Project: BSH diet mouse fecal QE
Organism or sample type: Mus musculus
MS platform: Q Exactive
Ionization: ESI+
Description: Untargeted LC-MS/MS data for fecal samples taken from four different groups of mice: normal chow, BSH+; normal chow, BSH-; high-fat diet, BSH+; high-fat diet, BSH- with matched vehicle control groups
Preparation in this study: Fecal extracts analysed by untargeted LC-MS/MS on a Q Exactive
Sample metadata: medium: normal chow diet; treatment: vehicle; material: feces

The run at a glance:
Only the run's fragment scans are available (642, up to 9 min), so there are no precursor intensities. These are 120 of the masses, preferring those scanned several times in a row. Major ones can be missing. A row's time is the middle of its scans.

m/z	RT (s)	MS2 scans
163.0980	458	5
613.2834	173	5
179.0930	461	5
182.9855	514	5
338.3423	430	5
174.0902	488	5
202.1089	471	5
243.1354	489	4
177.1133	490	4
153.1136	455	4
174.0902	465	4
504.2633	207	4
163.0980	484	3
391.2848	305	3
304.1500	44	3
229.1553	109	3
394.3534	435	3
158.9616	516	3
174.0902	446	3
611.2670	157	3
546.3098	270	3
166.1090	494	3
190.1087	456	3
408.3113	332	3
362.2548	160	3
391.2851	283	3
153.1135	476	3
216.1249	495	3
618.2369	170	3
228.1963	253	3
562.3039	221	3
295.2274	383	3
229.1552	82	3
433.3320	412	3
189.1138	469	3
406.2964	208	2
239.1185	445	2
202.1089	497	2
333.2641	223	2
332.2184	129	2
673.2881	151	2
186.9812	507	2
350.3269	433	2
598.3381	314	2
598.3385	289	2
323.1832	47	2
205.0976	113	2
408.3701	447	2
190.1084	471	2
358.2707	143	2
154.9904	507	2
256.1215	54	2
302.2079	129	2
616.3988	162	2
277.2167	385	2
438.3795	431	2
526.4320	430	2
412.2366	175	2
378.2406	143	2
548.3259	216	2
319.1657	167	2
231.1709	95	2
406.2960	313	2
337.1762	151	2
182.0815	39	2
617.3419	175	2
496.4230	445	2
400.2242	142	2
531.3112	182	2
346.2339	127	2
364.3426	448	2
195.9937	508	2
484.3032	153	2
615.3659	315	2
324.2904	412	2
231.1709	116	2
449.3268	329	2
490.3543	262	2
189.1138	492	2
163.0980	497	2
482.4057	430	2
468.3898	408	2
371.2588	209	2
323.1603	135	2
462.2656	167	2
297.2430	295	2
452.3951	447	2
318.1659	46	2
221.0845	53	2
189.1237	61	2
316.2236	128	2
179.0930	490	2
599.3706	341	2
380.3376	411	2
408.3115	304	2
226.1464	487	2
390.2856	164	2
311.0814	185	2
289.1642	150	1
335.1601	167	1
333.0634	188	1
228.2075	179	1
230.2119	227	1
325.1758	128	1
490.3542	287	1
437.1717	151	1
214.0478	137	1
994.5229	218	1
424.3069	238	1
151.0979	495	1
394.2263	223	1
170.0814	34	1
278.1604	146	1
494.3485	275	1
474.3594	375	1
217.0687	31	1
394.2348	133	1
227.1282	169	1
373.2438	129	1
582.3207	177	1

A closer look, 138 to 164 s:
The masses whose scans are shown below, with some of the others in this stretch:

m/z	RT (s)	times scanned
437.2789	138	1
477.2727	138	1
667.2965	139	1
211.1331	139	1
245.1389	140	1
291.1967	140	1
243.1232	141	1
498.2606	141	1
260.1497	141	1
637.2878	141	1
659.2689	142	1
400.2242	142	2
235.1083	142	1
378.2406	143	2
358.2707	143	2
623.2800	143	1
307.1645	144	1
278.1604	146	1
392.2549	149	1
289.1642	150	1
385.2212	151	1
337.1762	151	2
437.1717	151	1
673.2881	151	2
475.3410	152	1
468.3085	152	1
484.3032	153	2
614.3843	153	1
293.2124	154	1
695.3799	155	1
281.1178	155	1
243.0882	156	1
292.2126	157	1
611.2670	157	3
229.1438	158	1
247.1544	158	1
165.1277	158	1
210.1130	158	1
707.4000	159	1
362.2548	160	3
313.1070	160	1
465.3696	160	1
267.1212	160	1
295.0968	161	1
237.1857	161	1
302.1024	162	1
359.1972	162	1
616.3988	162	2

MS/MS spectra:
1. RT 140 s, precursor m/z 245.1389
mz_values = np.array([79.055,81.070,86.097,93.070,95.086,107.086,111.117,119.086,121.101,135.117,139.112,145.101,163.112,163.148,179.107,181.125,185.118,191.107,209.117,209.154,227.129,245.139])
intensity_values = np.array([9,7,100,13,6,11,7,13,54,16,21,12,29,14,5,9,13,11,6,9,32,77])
Precursor loses H2O to 227.129, 3 H2O to 191.107, C2H4O2 to 185.118. Fragments with one fitting formula: 139.112 C9H15O+, 135.117 C10H15+, 121.101 C9H13+, 111.117 C8H15+, 107.086 C8H11+, 95.086 C7H11+, 93.070 C7H9+, 86.097 C5H12N+, 81.070 C6H9+, 79.055 C6H7+. No confident formula. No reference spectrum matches.

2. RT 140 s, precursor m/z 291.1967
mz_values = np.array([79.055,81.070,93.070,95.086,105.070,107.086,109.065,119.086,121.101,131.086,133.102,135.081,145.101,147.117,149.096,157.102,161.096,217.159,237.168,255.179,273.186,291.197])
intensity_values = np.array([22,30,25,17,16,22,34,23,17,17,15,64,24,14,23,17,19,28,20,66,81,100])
Composition C18H27O3+; not identified further. Estimated probability 1.00.
Assigned peaks: 291.197 C18H27O3+ (precursor); 273.186 C18H25O2+; 217.159 C15H21O+; 161.096 C11H13O+; 157.102 C12H13+; 149.096 C10H13O+; 147.117 C11H15+; 145.101 C11H13+; 135.081 C9H11O+; 133.102 C10H13+; 131.086 C10H11+; 121.101 C9H13+; 119.086 C9H11+; 109.065 C7H9O+; 107.086 C8H11+; 105.070 C8H9+; 95.086 C7H11+; 93.070 C7H9+; 81.070 C6H9+; 79.055 C6H7+

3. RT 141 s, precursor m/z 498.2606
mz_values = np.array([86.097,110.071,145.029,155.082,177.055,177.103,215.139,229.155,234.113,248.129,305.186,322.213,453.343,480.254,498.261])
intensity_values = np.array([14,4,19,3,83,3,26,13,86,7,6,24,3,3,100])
Di-feruloyl-spermidine, COc1cc(C=CC(=O)NCCCCNCCCNC(=O)C=Cc2ccc(O)c(OC)c2)ccc1O or a close isomer (C27H35N3O6, [M+H]+). Estimated probability 0.94. Class: Phenols.
Structure candidates for C27H35N3O6 [M+H]+, most likely first: Di-feruloyl-spermidine, COc1cc(C=CC(=O)NCCCCNCCCNC(=O)C=Cc2ccc(O)c(OC)c2)ccc1O 0.40; COc1cc(C=CC(=O)NCCCN(CCCCN)C(=O)C=Cc2ccc(O)c(OC)c2)ccc1O 0.14; COc1cc(C=CC(=O)NCCCCN(CCCN)C(=O)C=Cc2ccc(O)c(OC)c2)ccc1O 0.10; something else 0.36
Assigned peaks: 498.261 C27H36N3O6+ (precursor); 322.213 C17H28N3O3+; 305.186 C17H25N2O3+; 248.129 C14H18NO3+; 234.113 C13H16NO3+; 229.155 C11H21N2O3+; 215.139 C10H19N2O3+; 177.055 C10H9O3+; 145.029 C9H5O2+; 110.071 C5H8N3+; 86.097 C5H12N+

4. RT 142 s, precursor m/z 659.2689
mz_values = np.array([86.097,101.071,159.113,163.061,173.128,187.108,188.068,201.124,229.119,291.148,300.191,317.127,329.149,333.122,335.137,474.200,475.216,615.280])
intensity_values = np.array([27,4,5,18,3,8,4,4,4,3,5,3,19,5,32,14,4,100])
Best ion formula, uncertain: C33H40N4NaO9+. This scan alone may not settle the call. Estimated probability 0.73.
Assigned peaks: 615.280 C32H40N4NaO7+; 475.216 C21H32N4NaO7+; 474.200 C25H29N3NaO5+; 335.137 C18H20N2NaO3+; 333.122 C18H18N2NaO3+; 329.149 C16H22N2NaO4+; 300.191 C14H26N3O4+; 201.124 C9H17N2O3+; 187.108 C8H15N2O3+; 159.113 C7H15N2O2+; 101.071 C4H9N2O+; 86.097 C5H12N+

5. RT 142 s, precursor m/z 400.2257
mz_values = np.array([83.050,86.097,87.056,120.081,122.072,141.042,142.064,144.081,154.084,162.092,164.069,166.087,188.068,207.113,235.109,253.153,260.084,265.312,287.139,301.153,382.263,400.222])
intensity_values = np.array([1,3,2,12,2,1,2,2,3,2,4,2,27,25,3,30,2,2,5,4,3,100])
Fragments with one fitting formula: 166.087 C9H12NO2+, 144.081 C10H10N+, 122.072 C6H8N3+, 120.081 C8H10N+, 87.056 C3H7N2O+, 86.097 C5H12N+. No confident formula. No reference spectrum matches.

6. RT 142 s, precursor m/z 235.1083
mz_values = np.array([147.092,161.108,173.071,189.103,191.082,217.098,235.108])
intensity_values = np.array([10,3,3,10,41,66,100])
[M+H]+ of C12H14N2O3; best candidate, uncertain: 4-(2-hydroxyethyl)-6,7-dimethyl-1H-quinoxaline-2,3-dione, Cc1cc2[nH]c(=O)c(=O)n(CCO)c2cc1C. Estimated probability 0.56.
Structure candidates for C12H14N2O3 [M+H]+, most likely first: 4-(2-hydroxyethyl)-6,7-dimethyl-1H-quinoxaline-2,3-dione, Cc1cc2[nH]c(=O)c(=O)n(CCO)c2cc1C 0.56; something else 0.44
Assigned peaks: 235.108 C12H15N2O3+ (precursor); 217.098 C12H13N2O2+; 191.082 C10H11N2O2+; 189.103 C11H13N2O+; 173.071 C10H9N2O+; 161.108 C10H13N2+; 147.092 C9H11N2+

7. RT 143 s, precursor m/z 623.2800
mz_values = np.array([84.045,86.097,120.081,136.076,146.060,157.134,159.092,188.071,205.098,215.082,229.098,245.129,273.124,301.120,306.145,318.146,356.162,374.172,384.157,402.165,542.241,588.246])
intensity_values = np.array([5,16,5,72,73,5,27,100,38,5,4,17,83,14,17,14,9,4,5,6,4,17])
Fragments with one fitting formula: 159.092 C10H11N2+, 136.076 C8H10NO+, 120.081 C8H10N+, 86.097 C5H12N+. No confident formula. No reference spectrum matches.

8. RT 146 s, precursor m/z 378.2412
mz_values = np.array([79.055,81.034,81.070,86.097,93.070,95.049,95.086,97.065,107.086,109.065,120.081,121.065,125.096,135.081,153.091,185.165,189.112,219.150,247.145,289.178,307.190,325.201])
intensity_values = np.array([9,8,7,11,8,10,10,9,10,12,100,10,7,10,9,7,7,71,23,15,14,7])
C20H32N3O4+; most likely C20H31N3O4 as [M+H]+. No structure assigned. Estimated probability 0.73.
Assigned peaks: 307.190 C16H25N3O3+•; 289.178 C16H23N3O2+•; 247.145 C14H19N2O2+; 219.150 C13H19N2O+; 189.112 C9H17O4+; 185.165 C10H21N2O+; 153.091 C9H13O2+; 135.081 C9H11O+; 125.096 C8H13O+; 121.065 C8H9O+; 120.081 C8H10N+; 109.065 C7H9O+; 107.086 C8H11+; 97.065 C6H9O+; 95.086 C7H11+; 95.049 C6H7O+; 93.070 C7H9+; 86.097 C5H12N+; 81.070 C6H9+; 81.034 C5H5O+; 79.055 C6H7+

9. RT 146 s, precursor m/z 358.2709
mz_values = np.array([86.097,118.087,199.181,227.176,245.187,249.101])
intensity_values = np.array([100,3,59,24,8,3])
C18H36N3O4+; most likely C18H35N3O4 as [M+H]+. No structure assigned. Estimated probability 0.98.
Structure candidates for C18H35N3O4 [M+H]+, most likely first: Leu-leu-leu, CC(C)CC(N)C(=O)NC(CC(C)C)C(=O)NC(CC(C)C)C(=O)O 0.15; Ile-Ile-Ile, CCC(C)C(N)C(=O)NC(C(=O)NC(C(=O)O)C(C)CC)C(C)CC 0.04; something else 0.81
Assigned peaks: 245.187 C12H25N2O3+; 227.176 C12H23N2O2+; 199.181 C11H23N2O+; 86.097 C5H12N+

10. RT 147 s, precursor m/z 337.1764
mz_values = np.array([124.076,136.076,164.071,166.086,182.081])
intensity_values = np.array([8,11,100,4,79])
C17H25N2O5+; most likely C17H24N2O5 as [M+H]+. No structure assigned. This scan alone may not settle the call. Estimated probability 0.76.
Assigned peaks: 182.081 C9H12NO3+; 166.086 C9H12NO2+; 164.071 C9H10NO2+; 136.076 C8H10NO+; 124.076 C7H10NO+

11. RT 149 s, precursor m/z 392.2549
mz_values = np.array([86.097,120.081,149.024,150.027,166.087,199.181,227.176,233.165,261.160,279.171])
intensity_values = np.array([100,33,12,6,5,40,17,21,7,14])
C21H34N3O4+; most likely C21H33N3O4 as [M+H]+. No structure assigned. Estimated probability 0.99. Class: Polypeptides.
Structure candidates for C21H33N3O4 [M+H]+, most likely first: Leu-Leu-Phe, CC(C)CC(N)C(=O)NC(CC(C)C)C(=O)NC(Cc1ccccc1)C(=O)O 0.14; Ile-Leu-Phe, CCC(C)C(N)C(=O)NC(CC(C)C)C(=O)NC(Cc1ccccc1)C(=O)O 0.05; Ile-Ile-Phe, CCC(C)C(N)C(=O)NC(C(=O)NC(Cc1ccccc1)C(=O)O)C(C)CC 0.04; Leu-Ile-Phe, CCC(C)C(NC(=O)C(N)CC(C)C)C(=O)NC(Cc1ccccc1)C(=O)O 0.03; something else 0.74
Assigned peaks: 279.171 C15H23N2O3+; 261.160 C15H21N2O2+; 233.165 C14H21N2O+; 227.176 C12H23N2O2+; 199.181 C11H23N2O+; 166.087 C9H12NO2+; 149.024 C8H5O3+; 120.081 C8H10N+; 86.097 C5H12N+

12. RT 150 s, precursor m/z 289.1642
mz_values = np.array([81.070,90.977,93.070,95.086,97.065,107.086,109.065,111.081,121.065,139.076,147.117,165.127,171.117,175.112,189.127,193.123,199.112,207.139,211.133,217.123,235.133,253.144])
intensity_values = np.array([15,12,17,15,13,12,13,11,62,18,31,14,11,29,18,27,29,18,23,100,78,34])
C14H25O6+; most likely C14H24O6 as [M+H]+. No structure assigned. Estimated probability 0.99.
Structure candidates for C14H24O6 [M+H]+, most likely first: 3,10-dihydroxy-4,9-dimethyldodec-6-enedioic acid, CC(CC=CCC(C)C(O)CC(=O)O)C(O)CC(=O)O 0.30; something else 0.70
Assigned peaks: 253.144 C14H21O4+; 235.133 C14H19O3+; 217.123 C14H17O2+; 211.133 C12H19O3+; 207.139 C13H19O2+; 199.112 C14H15O+; 193.123 C12H17O2+; 189.127 C13H17O+; 175.112 C12H15O+; 171.117 C13H15+; 165.127 C11H17O+; 147.117 C11H15+; 139.076 C8H11O2+; 121.065 C8H9O+; 111.081 C7H11O+; 109.065 C7H9O+; 107.086 C8H11+; 97.065 C6H9O+; 95.086 C7H11+; 93.070 C7H9+; 81.070 C6H9+

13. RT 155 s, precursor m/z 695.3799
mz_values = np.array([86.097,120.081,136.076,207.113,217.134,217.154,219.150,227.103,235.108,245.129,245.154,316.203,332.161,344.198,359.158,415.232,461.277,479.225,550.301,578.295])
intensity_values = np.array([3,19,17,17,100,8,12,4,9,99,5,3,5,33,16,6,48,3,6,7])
C36H51N6O8+; most likely C36H50N6O8 as [M+H]+. No structure assigned. Estimated probability 0.97. Class: Polypeptides.
Structure candidates for C36H50N6O8 [M+H]+, most likely first: CC(NC(=O)C(N)Cc1ccc(O)cc1)C(=O)N1CCCC1C(=O)NC(Cc1ccccc1)C(=O)NC(C(=O)NC(C(=O)O)C(C)C)C(C)C (in silico) 0.22; something else 0.78
Assigned peaks: 461.277 C24H37N4O5+; 415.232 C21H35O8+; 344.198 C19H26N3O3+; 332.161 C17H22N3O4+; 245.154 C16H21O2+; 245.129 C14H17N2O2+; 235.108 C12H15N2O3+; 219.150 C13H19N2O+; 217.154 C10H21N2O3+; 217.134 C13H17N2O+; 207.113 C11H15N2O2+; 136.076 C8H10NO+; 120.081 C8H10N+

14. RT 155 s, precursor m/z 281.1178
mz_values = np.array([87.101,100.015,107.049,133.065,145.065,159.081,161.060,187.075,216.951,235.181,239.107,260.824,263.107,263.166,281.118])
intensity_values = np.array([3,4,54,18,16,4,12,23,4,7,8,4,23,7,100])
Composition C18H17O3+; not identified further. Estimated probability 1.00.
Assigned peaks: 281.118 C18H17O3+ (precursor); 263.107 C18H15O2+; 239.107 C16H15O2+; 187.075 C12H11O2+; 161.060 C10H9O2+; 159.081 C11H11O+; 145.065 C10H9O+; 133.065 C9H9O+; 107.049 C7H7O+

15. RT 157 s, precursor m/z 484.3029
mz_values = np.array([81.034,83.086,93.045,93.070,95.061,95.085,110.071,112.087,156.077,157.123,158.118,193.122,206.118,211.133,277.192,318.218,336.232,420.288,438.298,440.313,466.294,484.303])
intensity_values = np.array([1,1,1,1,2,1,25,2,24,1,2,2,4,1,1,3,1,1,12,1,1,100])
Level 3: related to the [M+H]+ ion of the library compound, CCCCCCCCCCCC(=O)NC(Cc1c[nH]cn1)C(=O)O, with +C6H10O4 (+146.0579 Da). (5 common, 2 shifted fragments) Ion C24H42N3O7+, neutral C24H41N3O7. The link is tentative.
Assigned peaks: 484.303 C24H42N3O7+ (precursor); 438.298 C23H40N3O5+; 156.077 C6H10N3O2+; 112.087 C5H10N3+; 110.071 C5H8N3+; 95.085 C7H11+; 95.061 C5H7N2+; 93.045 C5H5N2+

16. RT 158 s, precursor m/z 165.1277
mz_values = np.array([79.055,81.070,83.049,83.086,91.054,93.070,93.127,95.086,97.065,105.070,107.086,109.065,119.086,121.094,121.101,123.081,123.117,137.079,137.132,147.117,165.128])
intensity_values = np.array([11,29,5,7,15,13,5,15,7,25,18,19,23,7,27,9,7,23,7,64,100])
Composition C11H17O+; not identified further. Estimated probability 1.00. Class: Organooxygen compounds. Possibly formed in the source.
Assigned peaks: 165.128 C11H17O+ (precursor); 147.117 C11H15+; 137.132 C10H17+; 123.117 C9H15+; 123.081 C8H11O+; 121.101 C9H13+; 119.086 C9H11+; 109.065 C7H9O+; 107.086 C8H11+; 105.070 C8H9+; 97.065 C6H9O+; 95.086 C7H11+; 93.070 C7H9+; 91.054 C7H7+; 83.086 C6H11+; 83.049 C5H7O+; 81.070 C6H9+; 79.055 C6H7+

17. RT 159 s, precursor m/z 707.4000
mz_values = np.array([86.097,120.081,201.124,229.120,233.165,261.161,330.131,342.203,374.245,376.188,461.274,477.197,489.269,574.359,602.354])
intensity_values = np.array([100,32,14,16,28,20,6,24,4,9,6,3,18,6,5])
C34H55N6O10+; most likely C34H54N6O10 as [M+H]+. No structure assigned. Estimated probability 0.95. Class: Carboxylic acids and derivatives.
Assigned peaks: 602.354 C31H48N5O7+; 376.188 C19H26N3O5+; 342.203 C16H28N3O5+; 261.161 C15H21N2O2+; 233.165 C14H21N2O+; 229.120 C11H13N6+; 201.124 C9H17N2O3+; 120.081 C8H10N+; 86.097 C5H12N+

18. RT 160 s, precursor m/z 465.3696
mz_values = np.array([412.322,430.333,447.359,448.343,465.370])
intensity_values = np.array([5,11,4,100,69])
C27H49N2O4+; most likely C27H48N2O4 as [M+H]+. No structure assigned. Estimated probability 0.74. Class: Steroids and steroid derivatives.
Structure candidates for C27H48N2O4 [M+H]+, most likely first: CC(CCC(=O)NCCCN)C1CCC2C3C(O)C(O)C4CC(O)CCC4(C)C3CCC12C (in silico) 0.15; CC(CCC(=O)NCCCN)C1C(O)CC2C3C(O)CC4CC(O)CCC4(C)C3CCC21C (in silico) 0.04; something else 0.81
Assigned peaks: 465.370 C27H49N2O4+ (precursor); 448.343 C27H46NO4+; 447.359 C27H47N2O3+; 430.333 C27H44NO3+; 412.322 C27H42NO2+

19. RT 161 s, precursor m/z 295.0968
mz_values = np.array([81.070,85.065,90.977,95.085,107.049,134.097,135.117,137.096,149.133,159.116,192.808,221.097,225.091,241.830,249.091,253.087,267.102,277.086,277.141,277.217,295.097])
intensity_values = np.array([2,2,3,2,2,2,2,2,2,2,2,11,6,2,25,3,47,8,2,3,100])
Composition C18H15O4+; not identified further. Estimated probability 1.00.
Assigned peaks: 295.097 C18H15O4+ (precursor); 277.086 C18H13O3+; 267.102 C17H15O3+; 253.087 C16H13O3+; 249.091 C17H13O2+; 225.091 C15H13O2+; 221.097 C16H13O+; 81.070 C6H9+

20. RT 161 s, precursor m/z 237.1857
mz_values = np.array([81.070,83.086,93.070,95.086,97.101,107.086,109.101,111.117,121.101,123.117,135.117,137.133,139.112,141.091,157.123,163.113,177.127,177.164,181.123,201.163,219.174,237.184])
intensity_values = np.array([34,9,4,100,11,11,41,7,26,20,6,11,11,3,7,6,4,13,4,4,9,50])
Composition C15H25O2+; not identified further. Estimated probability 1.00.
Assigned peaks: 237.184 C15H25O2+ (precursor); 219.174 C15H23O+; 201.163 C15H21+; 181.123 C11H17O2+; 177.164 C13H21+; 177.127 C12H17O+; 163.113 C11H15O+; 157.123 C9H17O2+; 139.112 C9H15O+; 137.133 C10H17+; 135.117 C10H15+; 123.117 C9H15+; 121.101 C9H13+; 111.117 C8H15+; 109.101 C8H13+; 107.086 C8H11+; 97.101 C7H13+; 95.086 C7H11+; 83.086 C6H11+; 81.070 C6H9+

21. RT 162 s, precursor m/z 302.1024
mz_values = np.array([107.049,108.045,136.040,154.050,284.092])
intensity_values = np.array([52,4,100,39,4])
C16H16NO5+; most likely C16H15NO5 as [M+H]+. No structure assigned. Estimated probability 0.99. Class: Benzene and substituted derivatives.
Assigned peaks: 154.050 C7H8NO3+; 136.040 C7H6NO2+; 107.049 C7H7O+

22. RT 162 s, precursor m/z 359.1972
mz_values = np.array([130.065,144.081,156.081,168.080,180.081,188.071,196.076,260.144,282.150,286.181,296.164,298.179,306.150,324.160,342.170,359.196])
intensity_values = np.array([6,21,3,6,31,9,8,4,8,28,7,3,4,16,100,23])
Composition C20H27N2O4+; not identified further. Estimated probability 0.97.
Assigned peaks: 359.196 C20H27N2O4+ (precursor); 342.170 C20H24NO4+; 324.160 C20H22NO3+; 306.150 C20H20NO2+; 296.164 C19H22NO2+; 286.181 C18H24NO2+; 282.150 C18H20NO2+; 196.076 C13H10NO+; 188.071 C11H10NO2+; 180.081 C13H10N+; 168.080 C12H10N+; 144.081 C10H10N+; 130.065 C9H8N+

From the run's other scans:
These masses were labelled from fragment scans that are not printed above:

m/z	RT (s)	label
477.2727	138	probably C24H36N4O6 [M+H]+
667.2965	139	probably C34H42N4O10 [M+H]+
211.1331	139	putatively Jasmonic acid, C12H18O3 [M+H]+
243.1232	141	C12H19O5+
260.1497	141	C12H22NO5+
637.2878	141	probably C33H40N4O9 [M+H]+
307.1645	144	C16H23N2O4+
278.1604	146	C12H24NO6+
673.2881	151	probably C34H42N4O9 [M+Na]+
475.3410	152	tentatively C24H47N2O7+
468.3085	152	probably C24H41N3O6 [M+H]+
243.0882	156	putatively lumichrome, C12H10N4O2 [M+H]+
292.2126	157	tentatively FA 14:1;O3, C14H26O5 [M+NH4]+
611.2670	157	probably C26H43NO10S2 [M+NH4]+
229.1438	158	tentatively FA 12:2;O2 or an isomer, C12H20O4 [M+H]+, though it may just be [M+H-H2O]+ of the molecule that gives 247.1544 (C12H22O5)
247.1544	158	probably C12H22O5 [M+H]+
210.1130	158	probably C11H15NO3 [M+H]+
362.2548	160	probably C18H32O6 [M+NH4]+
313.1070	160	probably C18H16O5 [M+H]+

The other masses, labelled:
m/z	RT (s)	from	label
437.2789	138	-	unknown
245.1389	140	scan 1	unknown
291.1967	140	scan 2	C18H27O3+
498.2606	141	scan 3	Di-feruloyl-spermidine or an isomer, C27H35N3O6 [M+H]+
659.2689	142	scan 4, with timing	probably [M+Na]+ of the molecule that gives 637.2878 (C33H40N4O9)
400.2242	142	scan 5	unknown
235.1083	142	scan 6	tentatively 4-(2-hydroxyethyl)-6,7-dimethyl-1H-quinoxaline-2,3-dione, C12H14N2O3 [M+H]+
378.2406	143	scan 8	probably C20H31N3O4 [M+H]+
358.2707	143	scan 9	probably C18H35N3O4 [M+H]+
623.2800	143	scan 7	unknown
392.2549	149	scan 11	probably C21H33N3O4 [M+H]+
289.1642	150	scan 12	probably C14H24O6 [M+H]+
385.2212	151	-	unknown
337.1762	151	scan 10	probably C17H24N2O5 [M+H]+
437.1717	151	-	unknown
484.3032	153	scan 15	probably C24H41N3O7 [M+H]+
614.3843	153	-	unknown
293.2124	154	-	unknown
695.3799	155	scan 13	probably C36H50N6O8 [M+H]+
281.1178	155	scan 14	C18H17O3+
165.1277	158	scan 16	C11H17O+
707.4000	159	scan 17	probably C34H54N6O10 [M+H]+
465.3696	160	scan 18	probably C27H48N2O4 [M+H]+
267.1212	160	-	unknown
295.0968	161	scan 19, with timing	probably [M+H-H2O]+ of the molecule that gives 313.1070 (C18H16O5)
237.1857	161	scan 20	C15H25O2+
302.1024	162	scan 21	probably C16H15NO5 [M+H]+
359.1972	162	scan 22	C20H27N2O4+
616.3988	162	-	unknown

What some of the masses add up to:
- At 141 s, 2 masses probably come from one molecule, C33H40N4O9: 637.2878 [M+H]+ and 659.2689 [M+Na]+.
- At 160 s, 2 masses probably come from one molecule, C18H16O5: 313.1070 [M+H]+ and 295.0968 [M+H-H2O]+.